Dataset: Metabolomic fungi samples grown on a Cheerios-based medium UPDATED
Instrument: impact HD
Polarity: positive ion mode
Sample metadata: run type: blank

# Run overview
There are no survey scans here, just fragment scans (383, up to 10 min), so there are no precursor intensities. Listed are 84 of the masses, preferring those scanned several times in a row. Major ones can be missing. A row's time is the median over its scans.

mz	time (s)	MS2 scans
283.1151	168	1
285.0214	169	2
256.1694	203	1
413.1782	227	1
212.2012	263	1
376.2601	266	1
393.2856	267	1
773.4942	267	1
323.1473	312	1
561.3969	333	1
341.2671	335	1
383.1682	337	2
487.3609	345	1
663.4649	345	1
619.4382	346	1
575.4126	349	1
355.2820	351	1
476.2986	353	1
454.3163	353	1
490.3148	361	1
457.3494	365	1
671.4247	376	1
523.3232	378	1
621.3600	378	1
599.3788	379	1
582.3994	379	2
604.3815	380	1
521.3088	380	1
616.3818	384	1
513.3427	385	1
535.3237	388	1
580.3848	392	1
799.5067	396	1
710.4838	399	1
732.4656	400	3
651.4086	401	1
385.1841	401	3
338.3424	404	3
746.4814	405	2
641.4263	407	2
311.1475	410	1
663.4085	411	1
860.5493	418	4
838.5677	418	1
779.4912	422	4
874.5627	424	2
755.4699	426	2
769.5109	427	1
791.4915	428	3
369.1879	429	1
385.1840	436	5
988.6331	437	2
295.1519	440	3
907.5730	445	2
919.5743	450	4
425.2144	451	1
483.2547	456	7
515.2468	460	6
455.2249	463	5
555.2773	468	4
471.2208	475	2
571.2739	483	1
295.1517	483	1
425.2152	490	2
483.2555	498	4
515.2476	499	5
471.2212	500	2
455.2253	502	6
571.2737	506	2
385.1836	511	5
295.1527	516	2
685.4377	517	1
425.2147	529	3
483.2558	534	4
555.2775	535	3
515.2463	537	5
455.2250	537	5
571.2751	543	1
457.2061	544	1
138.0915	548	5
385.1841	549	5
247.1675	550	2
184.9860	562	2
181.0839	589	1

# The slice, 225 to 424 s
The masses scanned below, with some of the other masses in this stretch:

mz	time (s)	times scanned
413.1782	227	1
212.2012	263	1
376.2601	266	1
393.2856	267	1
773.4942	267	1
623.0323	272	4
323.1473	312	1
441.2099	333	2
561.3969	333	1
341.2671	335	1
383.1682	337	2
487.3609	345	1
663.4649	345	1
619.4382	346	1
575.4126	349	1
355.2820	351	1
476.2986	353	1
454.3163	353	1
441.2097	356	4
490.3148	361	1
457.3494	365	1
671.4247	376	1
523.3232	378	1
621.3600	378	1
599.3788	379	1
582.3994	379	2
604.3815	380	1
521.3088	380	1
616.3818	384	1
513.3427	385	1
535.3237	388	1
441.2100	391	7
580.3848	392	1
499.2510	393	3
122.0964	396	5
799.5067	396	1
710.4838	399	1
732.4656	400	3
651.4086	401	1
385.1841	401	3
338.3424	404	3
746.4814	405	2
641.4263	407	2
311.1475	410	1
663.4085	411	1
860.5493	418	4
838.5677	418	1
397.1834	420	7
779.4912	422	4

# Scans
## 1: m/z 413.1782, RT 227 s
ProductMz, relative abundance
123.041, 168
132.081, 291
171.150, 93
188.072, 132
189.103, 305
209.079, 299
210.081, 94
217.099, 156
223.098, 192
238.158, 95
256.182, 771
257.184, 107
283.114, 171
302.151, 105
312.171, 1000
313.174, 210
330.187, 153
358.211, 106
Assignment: Ion formula probably C20H29O9+. A better scan would help confirm this. Much of the strong signal is not assigned to this ion.

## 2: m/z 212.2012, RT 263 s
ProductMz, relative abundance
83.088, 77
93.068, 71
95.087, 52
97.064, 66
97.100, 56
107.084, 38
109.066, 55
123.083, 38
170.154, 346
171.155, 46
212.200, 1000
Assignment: [M+H]+ of C13H25NO; best candidate, uncertain: N-Ethyl-4-menthane-3-carboxamide, CCNC(=O)C1CC(C)CCC1C(C)C. A better scan would help confirm this.
Structure candidates for C13H25NO [M+H]+, most likely first: N-Ethyl-4-menthane-3-carboxamide, CCNC(=O)C1CC(C)CCC1C(C)C: 54%; other: 46%
Assigned peaks: 212.200 precursor; 170.154 C10H20NO+ (loss of C3H6); 97.100 C7H13+; 97.064 C6H9O+

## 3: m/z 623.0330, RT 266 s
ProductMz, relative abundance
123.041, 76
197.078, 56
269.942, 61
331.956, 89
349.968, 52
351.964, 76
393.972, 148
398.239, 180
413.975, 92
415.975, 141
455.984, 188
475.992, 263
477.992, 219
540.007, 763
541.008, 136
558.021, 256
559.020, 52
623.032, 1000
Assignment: Unassigned.

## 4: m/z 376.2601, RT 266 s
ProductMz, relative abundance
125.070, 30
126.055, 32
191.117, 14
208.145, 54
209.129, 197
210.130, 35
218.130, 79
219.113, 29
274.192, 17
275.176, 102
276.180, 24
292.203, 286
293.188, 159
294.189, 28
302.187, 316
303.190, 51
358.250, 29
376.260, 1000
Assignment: Likely CC(C)(C)C(=O)Nc1cc(NC(=O)C(C)(C)C)cc(NC(=O)C(C)(C)C)c1 (C21H33N3O3, [M+H]+). Class: Benzene and substituted derivatives.
Structure candidates for C21H33N3O3 [M+H]+, most likely first: CC(C)(C)C(=O)Nc1cc(NC(=O)C(C)(C)C)cc(NC(=O)C(C)(C)C)c1: 71%; other: 29%
Assigned peaks: 376.260 precursor; 358.250 C21H32N3O2+ (loss of H2O); 275.176 C16H23N2O2+; 219.113 C12H15N2O2+; 209.129 C11H17N2O2+; 208.145 C11H18N3O+; 191.117 C11H15N2O+; 126.055 C6H8NO2+; 125.070 C6H9N2O+

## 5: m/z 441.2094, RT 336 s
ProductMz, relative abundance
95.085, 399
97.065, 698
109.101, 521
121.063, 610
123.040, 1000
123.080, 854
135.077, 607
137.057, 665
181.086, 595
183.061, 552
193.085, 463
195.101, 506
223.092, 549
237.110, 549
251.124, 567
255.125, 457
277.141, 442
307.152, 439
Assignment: By mass alone: 109.101 C8H13+, 95.085 C7H11+.

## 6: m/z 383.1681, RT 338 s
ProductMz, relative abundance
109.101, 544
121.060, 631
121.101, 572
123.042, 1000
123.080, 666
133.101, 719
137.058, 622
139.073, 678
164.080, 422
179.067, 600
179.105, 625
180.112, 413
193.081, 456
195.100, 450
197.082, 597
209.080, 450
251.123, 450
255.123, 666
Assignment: Ion formula probably C17H28NaO8+. A better scan would help confirm this.
Assigned peaks: 251.123 C12H20NaO4+; 179.105 C9H16NaO2+; 139.073 C6H12NaO2+; 133.101 C10H13+; 123.080 C8H11O+; 121.101 C9H13+; 109.101 C8H13+

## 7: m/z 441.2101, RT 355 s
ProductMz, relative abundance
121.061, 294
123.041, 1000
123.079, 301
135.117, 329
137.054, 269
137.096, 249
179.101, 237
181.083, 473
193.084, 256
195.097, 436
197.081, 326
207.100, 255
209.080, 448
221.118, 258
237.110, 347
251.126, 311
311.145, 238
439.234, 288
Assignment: Ion formula probably C22H33O9+. A better scan would help confirm this.

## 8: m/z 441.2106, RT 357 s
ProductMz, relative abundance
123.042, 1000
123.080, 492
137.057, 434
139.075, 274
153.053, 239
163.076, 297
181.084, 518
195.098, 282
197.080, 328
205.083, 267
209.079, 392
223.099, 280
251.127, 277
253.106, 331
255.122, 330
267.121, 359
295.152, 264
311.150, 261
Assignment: Ion formula probably C22H33O9+.
Assigned peaks: 311.150 C16H23O6+; 253.106 C13H17O5+; 251.127 C14H19O4+; 163.076 C10H11O2+; 139.075 C8H11O2+; 123.080 C8H11O+

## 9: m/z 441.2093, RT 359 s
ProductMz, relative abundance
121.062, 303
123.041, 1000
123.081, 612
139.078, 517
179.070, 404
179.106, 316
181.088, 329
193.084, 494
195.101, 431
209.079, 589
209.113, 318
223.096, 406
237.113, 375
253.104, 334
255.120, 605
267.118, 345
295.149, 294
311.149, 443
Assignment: Ion formula probably C22H33O9+. A better scan would help confirm this. Much of the strong signal is not assigned to this ion.

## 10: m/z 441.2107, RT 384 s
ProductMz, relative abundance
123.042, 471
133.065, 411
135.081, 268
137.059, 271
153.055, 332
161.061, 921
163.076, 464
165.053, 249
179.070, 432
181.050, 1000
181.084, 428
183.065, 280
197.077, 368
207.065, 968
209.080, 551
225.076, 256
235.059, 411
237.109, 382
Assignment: Likely formula C20H34O9 ([M+Na]+, ion C20H34NaO9+). A better scan would help confirm this.
Assigned peaks: 235.059 C12H11O5+; 225.076 C11H13O5+; 207.065 C11H11O4+; 181.050 C9H9O4+; 163.076 C10H11O2+; 153.055 C8H9O3+; 135.081 C9H11O+; 133.065 C9H9O+

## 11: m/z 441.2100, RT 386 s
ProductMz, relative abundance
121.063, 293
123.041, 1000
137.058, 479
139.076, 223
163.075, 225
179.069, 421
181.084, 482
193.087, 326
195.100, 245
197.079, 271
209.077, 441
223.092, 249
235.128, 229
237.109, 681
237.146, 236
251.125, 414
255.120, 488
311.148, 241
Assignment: Likely formula C20H34O9 ([M+Na]+, ion C20H34NaO9+). A better scan would help confirm this.
Assigned peaks: 251.125 C12H20NaO4+; 237.146 C12H22NaO3+; 223.092 C10H16NaO4+; 163.075 C10H11O2+; 139.076 C8H11O2+

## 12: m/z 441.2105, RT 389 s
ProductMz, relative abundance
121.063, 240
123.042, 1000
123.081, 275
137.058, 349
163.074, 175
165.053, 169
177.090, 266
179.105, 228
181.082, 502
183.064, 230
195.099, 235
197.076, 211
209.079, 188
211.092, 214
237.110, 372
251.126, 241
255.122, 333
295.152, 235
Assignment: Likely formula C20H34O9 ([M+Na]+, ion C20H34NaO9+). A better scan would help confirm this.
Assigned peaks: 211.092 C9H16NaO4+; 179.105 C11H15O2+; 177.090 C11H13O2+; 163.074 C8H12NaO2+; 123.081 C8H11O+

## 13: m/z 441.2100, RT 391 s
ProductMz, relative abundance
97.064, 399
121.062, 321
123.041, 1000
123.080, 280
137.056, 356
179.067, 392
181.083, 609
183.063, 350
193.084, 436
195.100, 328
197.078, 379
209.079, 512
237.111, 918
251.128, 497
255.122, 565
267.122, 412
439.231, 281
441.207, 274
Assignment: Likely formula C20H34O9 ([M+Na]+, ion C20H34NaO9+). A better scan would help confirm this.
Assigned peaks: 441.207 precursor; 251.128 C14H19O4+; 123.080 C8H11O+; 97.064 C6H9O+

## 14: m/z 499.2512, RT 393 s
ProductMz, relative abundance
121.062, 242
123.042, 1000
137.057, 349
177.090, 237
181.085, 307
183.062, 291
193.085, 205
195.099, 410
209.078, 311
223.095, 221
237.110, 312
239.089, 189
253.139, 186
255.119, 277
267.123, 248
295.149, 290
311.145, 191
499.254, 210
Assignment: Formula candidates: C23H40NaO10+, score 0.15.

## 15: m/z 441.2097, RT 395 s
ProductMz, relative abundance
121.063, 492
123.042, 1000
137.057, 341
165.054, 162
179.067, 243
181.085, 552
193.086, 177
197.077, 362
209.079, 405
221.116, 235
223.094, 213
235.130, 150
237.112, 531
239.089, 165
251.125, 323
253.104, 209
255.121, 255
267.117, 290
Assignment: Likely formula C20H34O9 ([M+Na]+, ion C20H34NaO9+). A better scan would help confirm this.
Assigned peaks: 253.104 C11H18NaO5+; 239.089 C10H16NaO5+; 221.116 C13H17O3+

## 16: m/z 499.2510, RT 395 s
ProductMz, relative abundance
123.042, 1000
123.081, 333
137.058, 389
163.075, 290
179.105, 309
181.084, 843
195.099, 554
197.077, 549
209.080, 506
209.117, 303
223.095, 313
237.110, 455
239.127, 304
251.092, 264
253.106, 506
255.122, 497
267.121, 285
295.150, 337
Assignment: Formula candidates: C23H40NaO10+, score 0.16. By mass alone: 123.081 C8H11O+.

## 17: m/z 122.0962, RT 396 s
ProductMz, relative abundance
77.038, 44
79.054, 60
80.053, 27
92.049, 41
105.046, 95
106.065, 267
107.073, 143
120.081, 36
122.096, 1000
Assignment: Likely formula C8H11N ([M+H]+, ion C8H12N+).
Structure candidates for C8H11N [M+H]+, most likely first: 2,4,6-Trimethylpyridine, Cc1cc(C)nc(C)c1: 21%; 3,5-Xylidine, Cc1cc(C)cc(N)c1: 4%; 2,3-Xylidine, Cc1cccc(N)c1C: 3%; 2,4-Dimethylaniline, Cc1ccc(N)c(C)c1: 3%; other: 69%
Assigned peaks: 122.096 precursor; 107.073 C7H9N+•; 106.065 C7H8N+ (loss of CH4); 92.049 C6H6N+ (loss of C2H6); 79.054 C6H7+ (loss of C2H5N); 77.038 C6H5+ (loss of C2H7N)

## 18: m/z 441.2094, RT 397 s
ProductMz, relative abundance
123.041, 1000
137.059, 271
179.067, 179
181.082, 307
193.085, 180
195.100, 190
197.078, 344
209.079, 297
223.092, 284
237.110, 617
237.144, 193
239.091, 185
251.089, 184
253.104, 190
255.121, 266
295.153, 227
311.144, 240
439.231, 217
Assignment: Likely formula C20H34O9 ([M+Na]+, ion C20H34NaO9+). A better scan would help confirm this.
Assigned peaks: 311.144 C14H24NaO6+; 253.104 C11H18NaO5+; 251.089 C11H16NaO5+; 239.091 C12H15O5+; 237.144 C12H22NaO3+; 223.092 C10H16NaO4+

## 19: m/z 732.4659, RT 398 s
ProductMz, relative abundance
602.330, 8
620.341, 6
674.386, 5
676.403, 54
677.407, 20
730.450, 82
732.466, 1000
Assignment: Formula candidates: C41H66NO10+, score 0.17. Precursor loses C4H8 to 676.403.

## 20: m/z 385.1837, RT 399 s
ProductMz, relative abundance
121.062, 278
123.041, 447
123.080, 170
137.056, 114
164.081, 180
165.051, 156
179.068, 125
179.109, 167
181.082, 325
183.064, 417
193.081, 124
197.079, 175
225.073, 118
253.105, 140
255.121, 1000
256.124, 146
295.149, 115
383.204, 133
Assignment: Ion formula probably C17H30NaO8+.
Assigned peaks: 253.105 C11H18NaO5+; 225.073 C9H14NaO5+; 123.080 C8H11O+

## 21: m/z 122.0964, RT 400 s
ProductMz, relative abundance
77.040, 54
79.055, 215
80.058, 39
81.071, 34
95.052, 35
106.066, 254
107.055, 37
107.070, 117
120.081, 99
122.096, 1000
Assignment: Likely formula C8H11N ([M+H]+, ion C8H12N+).
Structure candidates for C8H11N [M+H]+, most likely first: 2,4,6-Trimethylpyridine, Cc1cc(C)nc(C)c1: 21%; 3,5-Xylidine, Cc1cc(C)cc(N)c1: 4%; 2,3-Xylidine, Cc1cccc(N)c1C: 3%; 2,4-Dimethylaniline, Cc1ccc(N)c(C)c1: 3%; other: 69%
Assigned peaks: 122.096 precursor; 106.066 C7H8N+ (loss of CH4); 81.071 C6H9+ (loss of C2H3N); 79.055 C6H7+ (loss of C2H5N)

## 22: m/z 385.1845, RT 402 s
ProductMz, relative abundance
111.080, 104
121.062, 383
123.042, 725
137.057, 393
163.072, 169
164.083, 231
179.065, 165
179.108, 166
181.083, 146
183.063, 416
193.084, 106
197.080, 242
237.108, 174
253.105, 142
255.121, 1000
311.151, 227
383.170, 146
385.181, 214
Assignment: Ion formula probably C17H30NaO8+.
Assigned peaks: 385.181 precursor; 311.151 C16H23O6+; 253.105 C11H18NaO5+; 164.083 C10H12O2+•; 163.072 C8H12NaO2+; 111.080 C7H11O+

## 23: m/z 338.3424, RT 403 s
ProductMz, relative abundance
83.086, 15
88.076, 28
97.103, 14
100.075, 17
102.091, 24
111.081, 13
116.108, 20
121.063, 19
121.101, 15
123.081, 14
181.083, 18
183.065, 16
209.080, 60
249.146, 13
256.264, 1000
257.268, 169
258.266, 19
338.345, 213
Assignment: [M+H]+ of C22H43NO; probably N-cyclohexylhexadecanamide, CCCCCCCCCCCCCCCC(=O)NC1CCCCC1 or a near isomer. Class: Fatty Acyls.
Assigned peaks: 338.345 precursor; 256.264 C16H34NO+ (loss of C6H10)

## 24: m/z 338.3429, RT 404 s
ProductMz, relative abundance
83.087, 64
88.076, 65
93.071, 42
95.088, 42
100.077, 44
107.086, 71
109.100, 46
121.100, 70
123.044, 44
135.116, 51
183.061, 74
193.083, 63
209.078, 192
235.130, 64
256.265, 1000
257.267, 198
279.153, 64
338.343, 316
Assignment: Likely formula C22H43NO ([M+H]+, ion C22H44NO+). A better scan would help confirm this.
Assigned peaks: 338.343 precursor; 256.265 C16H34NO+ (loss of C6H10); 135.116 C10H15+; 121.100 C9H13+; 109.100 C8H13+; 107.086 C8H11+; 93.071 C7H9+; 88.076 C4H10NO+

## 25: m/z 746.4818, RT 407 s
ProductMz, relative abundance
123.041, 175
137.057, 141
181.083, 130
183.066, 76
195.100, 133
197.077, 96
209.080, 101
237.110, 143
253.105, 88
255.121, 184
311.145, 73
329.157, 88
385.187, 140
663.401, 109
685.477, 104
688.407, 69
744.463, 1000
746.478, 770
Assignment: Formula candidates: C40H69NNaO10+, score 0.08.

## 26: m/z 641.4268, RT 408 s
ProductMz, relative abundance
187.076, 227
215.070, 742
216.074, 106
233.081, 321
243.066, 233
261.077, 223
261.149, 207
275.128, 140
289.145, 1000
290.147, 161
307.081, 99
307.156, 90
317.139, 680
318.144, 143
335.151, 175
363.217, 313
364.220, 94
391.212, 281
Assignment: Ion formula probably C35H61O10+. Another ion of the same compound would help confirm this.
Assigned peaks: 363.217 C21H31O5+; 335.151 C18H23O6+; 317.139 C18H21O5+; 307.156 C17H23O5+; 307.081 C15H15O7+; 289.145 C17H21O4+; 275.128 C16H19O4+; 261.149 C16H21O3+; 261.077 C14H13O5+; 243.066 C14H11O4+; 233.081 C13H13O4+; 215.070 C13H11O3+; 187.076 C12H11O2+

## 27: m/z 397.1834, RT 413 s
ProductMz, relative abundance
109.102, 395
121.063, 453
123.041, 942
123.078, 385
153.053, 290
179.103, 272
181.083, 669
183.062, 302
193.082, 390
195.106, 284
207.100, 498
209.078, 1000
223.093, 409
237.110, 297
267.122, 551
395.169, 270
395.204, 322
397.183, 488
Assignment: Likely formula C18H30O8 ([M+Na]+, ion C18H30NaO8+). A better scan would help confirm this.
Assigned peaks: 397.183 precursor; 223.093 C10H16NaO4+; 179.103 C9H16NaO2+; 123.078 C6H12NaO+; 109.102 C8H13+

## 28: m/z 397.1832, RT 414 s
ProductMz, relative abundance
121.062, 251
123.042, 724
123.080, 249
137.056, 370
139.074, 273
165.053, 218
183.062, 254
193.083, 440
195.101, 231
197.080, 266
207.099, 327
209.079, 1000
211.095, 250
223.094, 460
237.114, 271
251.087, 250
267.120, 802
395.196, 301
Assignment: Likely formula C18H30O8 ([M+Na]+, ion C18H30NaO8+). A better scan would help confirm this.
Assigned peaks: 251.087 C11H16NaO5+; 223.094 C10H16NaO4+; 211.095 C11H15O4+; 207.099 C10H16NaO3+; 139.074 C8H11O2+; 123.080 C8H11O+

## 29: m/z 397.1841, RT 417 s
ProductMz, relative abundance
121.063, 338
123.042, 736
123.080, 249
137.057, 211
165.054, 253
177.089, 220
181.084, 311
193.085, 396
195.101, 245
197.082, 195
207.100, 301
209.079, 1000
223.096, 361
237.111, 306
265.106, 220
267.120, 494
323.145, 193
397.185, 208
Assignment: Likely formula C18H30O8 ([M+Na]+, ion C18H30NaO8+).
Assigned peaks: 397.185 precursor; 323.145 C15H24NaO6+ (loss of C3H6O2); 265.106 C12H18NaO5+; 223.096 C12H15O4+; 177.089 C9H14NaO2+; 123.080 C8H11O+

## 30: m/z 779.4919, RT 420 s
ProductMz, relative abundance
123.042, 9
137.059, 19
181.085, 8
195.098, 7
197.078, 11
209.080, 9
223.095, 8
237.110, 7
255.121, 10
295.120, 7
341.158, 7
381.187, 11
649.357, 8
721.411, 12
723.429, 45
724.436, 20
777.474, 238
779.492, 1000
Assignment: Ion formula probably C43H71O12+. A better scan would help confirm this.

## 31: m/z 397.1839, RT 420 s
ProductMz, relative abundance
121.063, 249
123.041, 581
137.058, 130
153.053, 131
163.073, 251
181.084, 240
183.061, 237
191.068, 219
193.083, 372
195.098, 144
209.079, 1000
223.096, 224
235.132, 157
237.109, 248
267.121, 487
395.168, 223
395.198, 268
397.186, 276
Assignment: Likely formula C18H30O8 ([M+Na]+, ion C18H30NaO8+). A better scan would help confirm this.
Assigned peaks: 397.186 precursor; 223.096 C12H15O4+; 163.073 C8H12NaO2+

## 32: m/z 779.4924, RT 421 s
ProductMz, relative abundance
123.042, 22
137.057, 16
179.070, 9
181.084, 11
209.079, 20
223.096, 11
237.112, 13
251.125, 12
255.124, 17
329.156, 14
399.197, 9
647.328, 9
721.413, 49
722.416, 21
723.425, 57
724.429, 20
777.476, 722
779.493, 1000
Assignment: Ion formula probably C43H71O12+. A better scan would help confirm this.

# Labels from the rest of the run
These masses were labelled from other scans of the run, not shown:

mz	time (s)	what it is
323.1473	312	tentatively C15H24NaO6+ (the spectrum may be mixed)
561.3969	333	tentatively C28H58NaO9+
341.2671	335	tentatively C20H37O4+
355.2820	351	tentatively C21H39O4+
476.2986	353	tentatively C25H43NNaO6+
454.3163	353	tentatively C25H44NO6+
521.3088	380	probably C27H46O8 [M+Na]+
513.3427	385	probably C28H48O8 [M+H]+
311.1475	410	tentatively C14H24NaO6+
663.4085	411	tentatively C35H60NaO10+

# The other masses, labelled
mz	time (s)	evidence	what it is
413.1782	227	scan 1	tentatively C20H29O9+ (the spectrum may be mixed)
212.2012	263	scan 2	tentatively N-Ethyl-4-menthane-3-carboxamide, C13H25NO [M+H]+
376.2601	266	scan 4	likely CC(C)(C)C(=O)Nc1cc(NC(=O)C(C)(C)C)cc(NC(=O)C(C)(C)C)c1, C21H33N3O3 [M+H]+, usually a lab contaminant
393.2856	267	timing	probably [M+NH4]+ of the molecule that gives 376.2601 (C21H33N3O3), usually a lab contaminant
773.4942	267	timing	probably [2M+Na]+ of the molecule that gives 376.2601 (C21H33N3O3), usually a lab contaminant
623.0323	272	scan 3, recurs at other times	not assigned (perhaps background, or a peak's tail)
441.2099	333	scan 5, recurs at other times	not assigned (perhaps background, or a peak's tail)
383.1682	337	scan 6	tentatively C17H28NaO8+
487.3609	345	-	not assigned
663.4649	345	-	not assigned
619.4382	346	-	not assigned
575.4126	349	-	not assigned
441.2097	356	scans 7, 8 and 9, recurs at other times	tentatively C22H33O9+ (perhaps background, or a peak's tail)
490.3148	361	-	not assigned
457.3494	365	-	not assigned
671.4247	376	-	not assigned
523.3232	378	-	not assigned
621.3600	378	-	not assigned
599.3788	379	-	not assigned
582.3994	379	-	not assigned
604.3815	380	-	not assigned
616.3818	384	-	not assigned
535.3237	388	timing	probably [M+Na]+ of the molecule that gives 513.3427 (C28H48O8)
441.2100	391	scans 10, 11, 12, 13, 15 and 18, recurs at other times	probably C20H34O9 [M+Na]+ (perhaps background, or a peak's tail)
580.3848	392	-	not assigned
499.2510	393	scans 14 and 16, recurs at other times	not assigned (perhaps background, or a peak's tail)
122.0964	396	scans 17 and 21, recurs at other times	probably C8H11N [M+H]+ (perhaps background, or a peak's tail)
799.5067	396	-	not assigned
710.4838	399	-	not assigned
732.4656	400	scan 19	not assigned
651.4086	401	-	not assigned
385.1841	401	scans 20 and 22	tentatively C17H30NaO8+
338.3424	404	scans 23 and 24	likely N-cyclohexylhexadecanamide or an isomer, C22H43NO [M+H]+, usually a lab contaminant
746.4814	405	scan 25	not assigned
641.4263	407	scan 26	tentatively C35H61O10+
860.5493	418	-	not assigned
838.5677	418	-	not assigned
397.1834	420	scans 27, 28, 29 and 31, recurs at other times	probably C18H30O8 [M+Na]+ (perhaps background, or a peak's tail)
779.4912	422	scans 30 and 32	tentatively C43H71O12+

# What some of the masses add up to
- At 266 s, 3 masses probably come from one molecule, likely CC(C)(C)C(=O)Nc1cc(NC(=O)C(C)(C)C)cc(NC(=O)C(C)(C)C)c1 (C21H33N3O3), usually a lab contaminant: 376.2601 [M+H]+, 393.2856 [M+NH4]+ and 773.4942 [2M+Na]+.
- At 385 s, 2 masses probably come from one molecule, C28H48O8: 513.3427 [M+H]+ and 535.3237 [M+Na]+.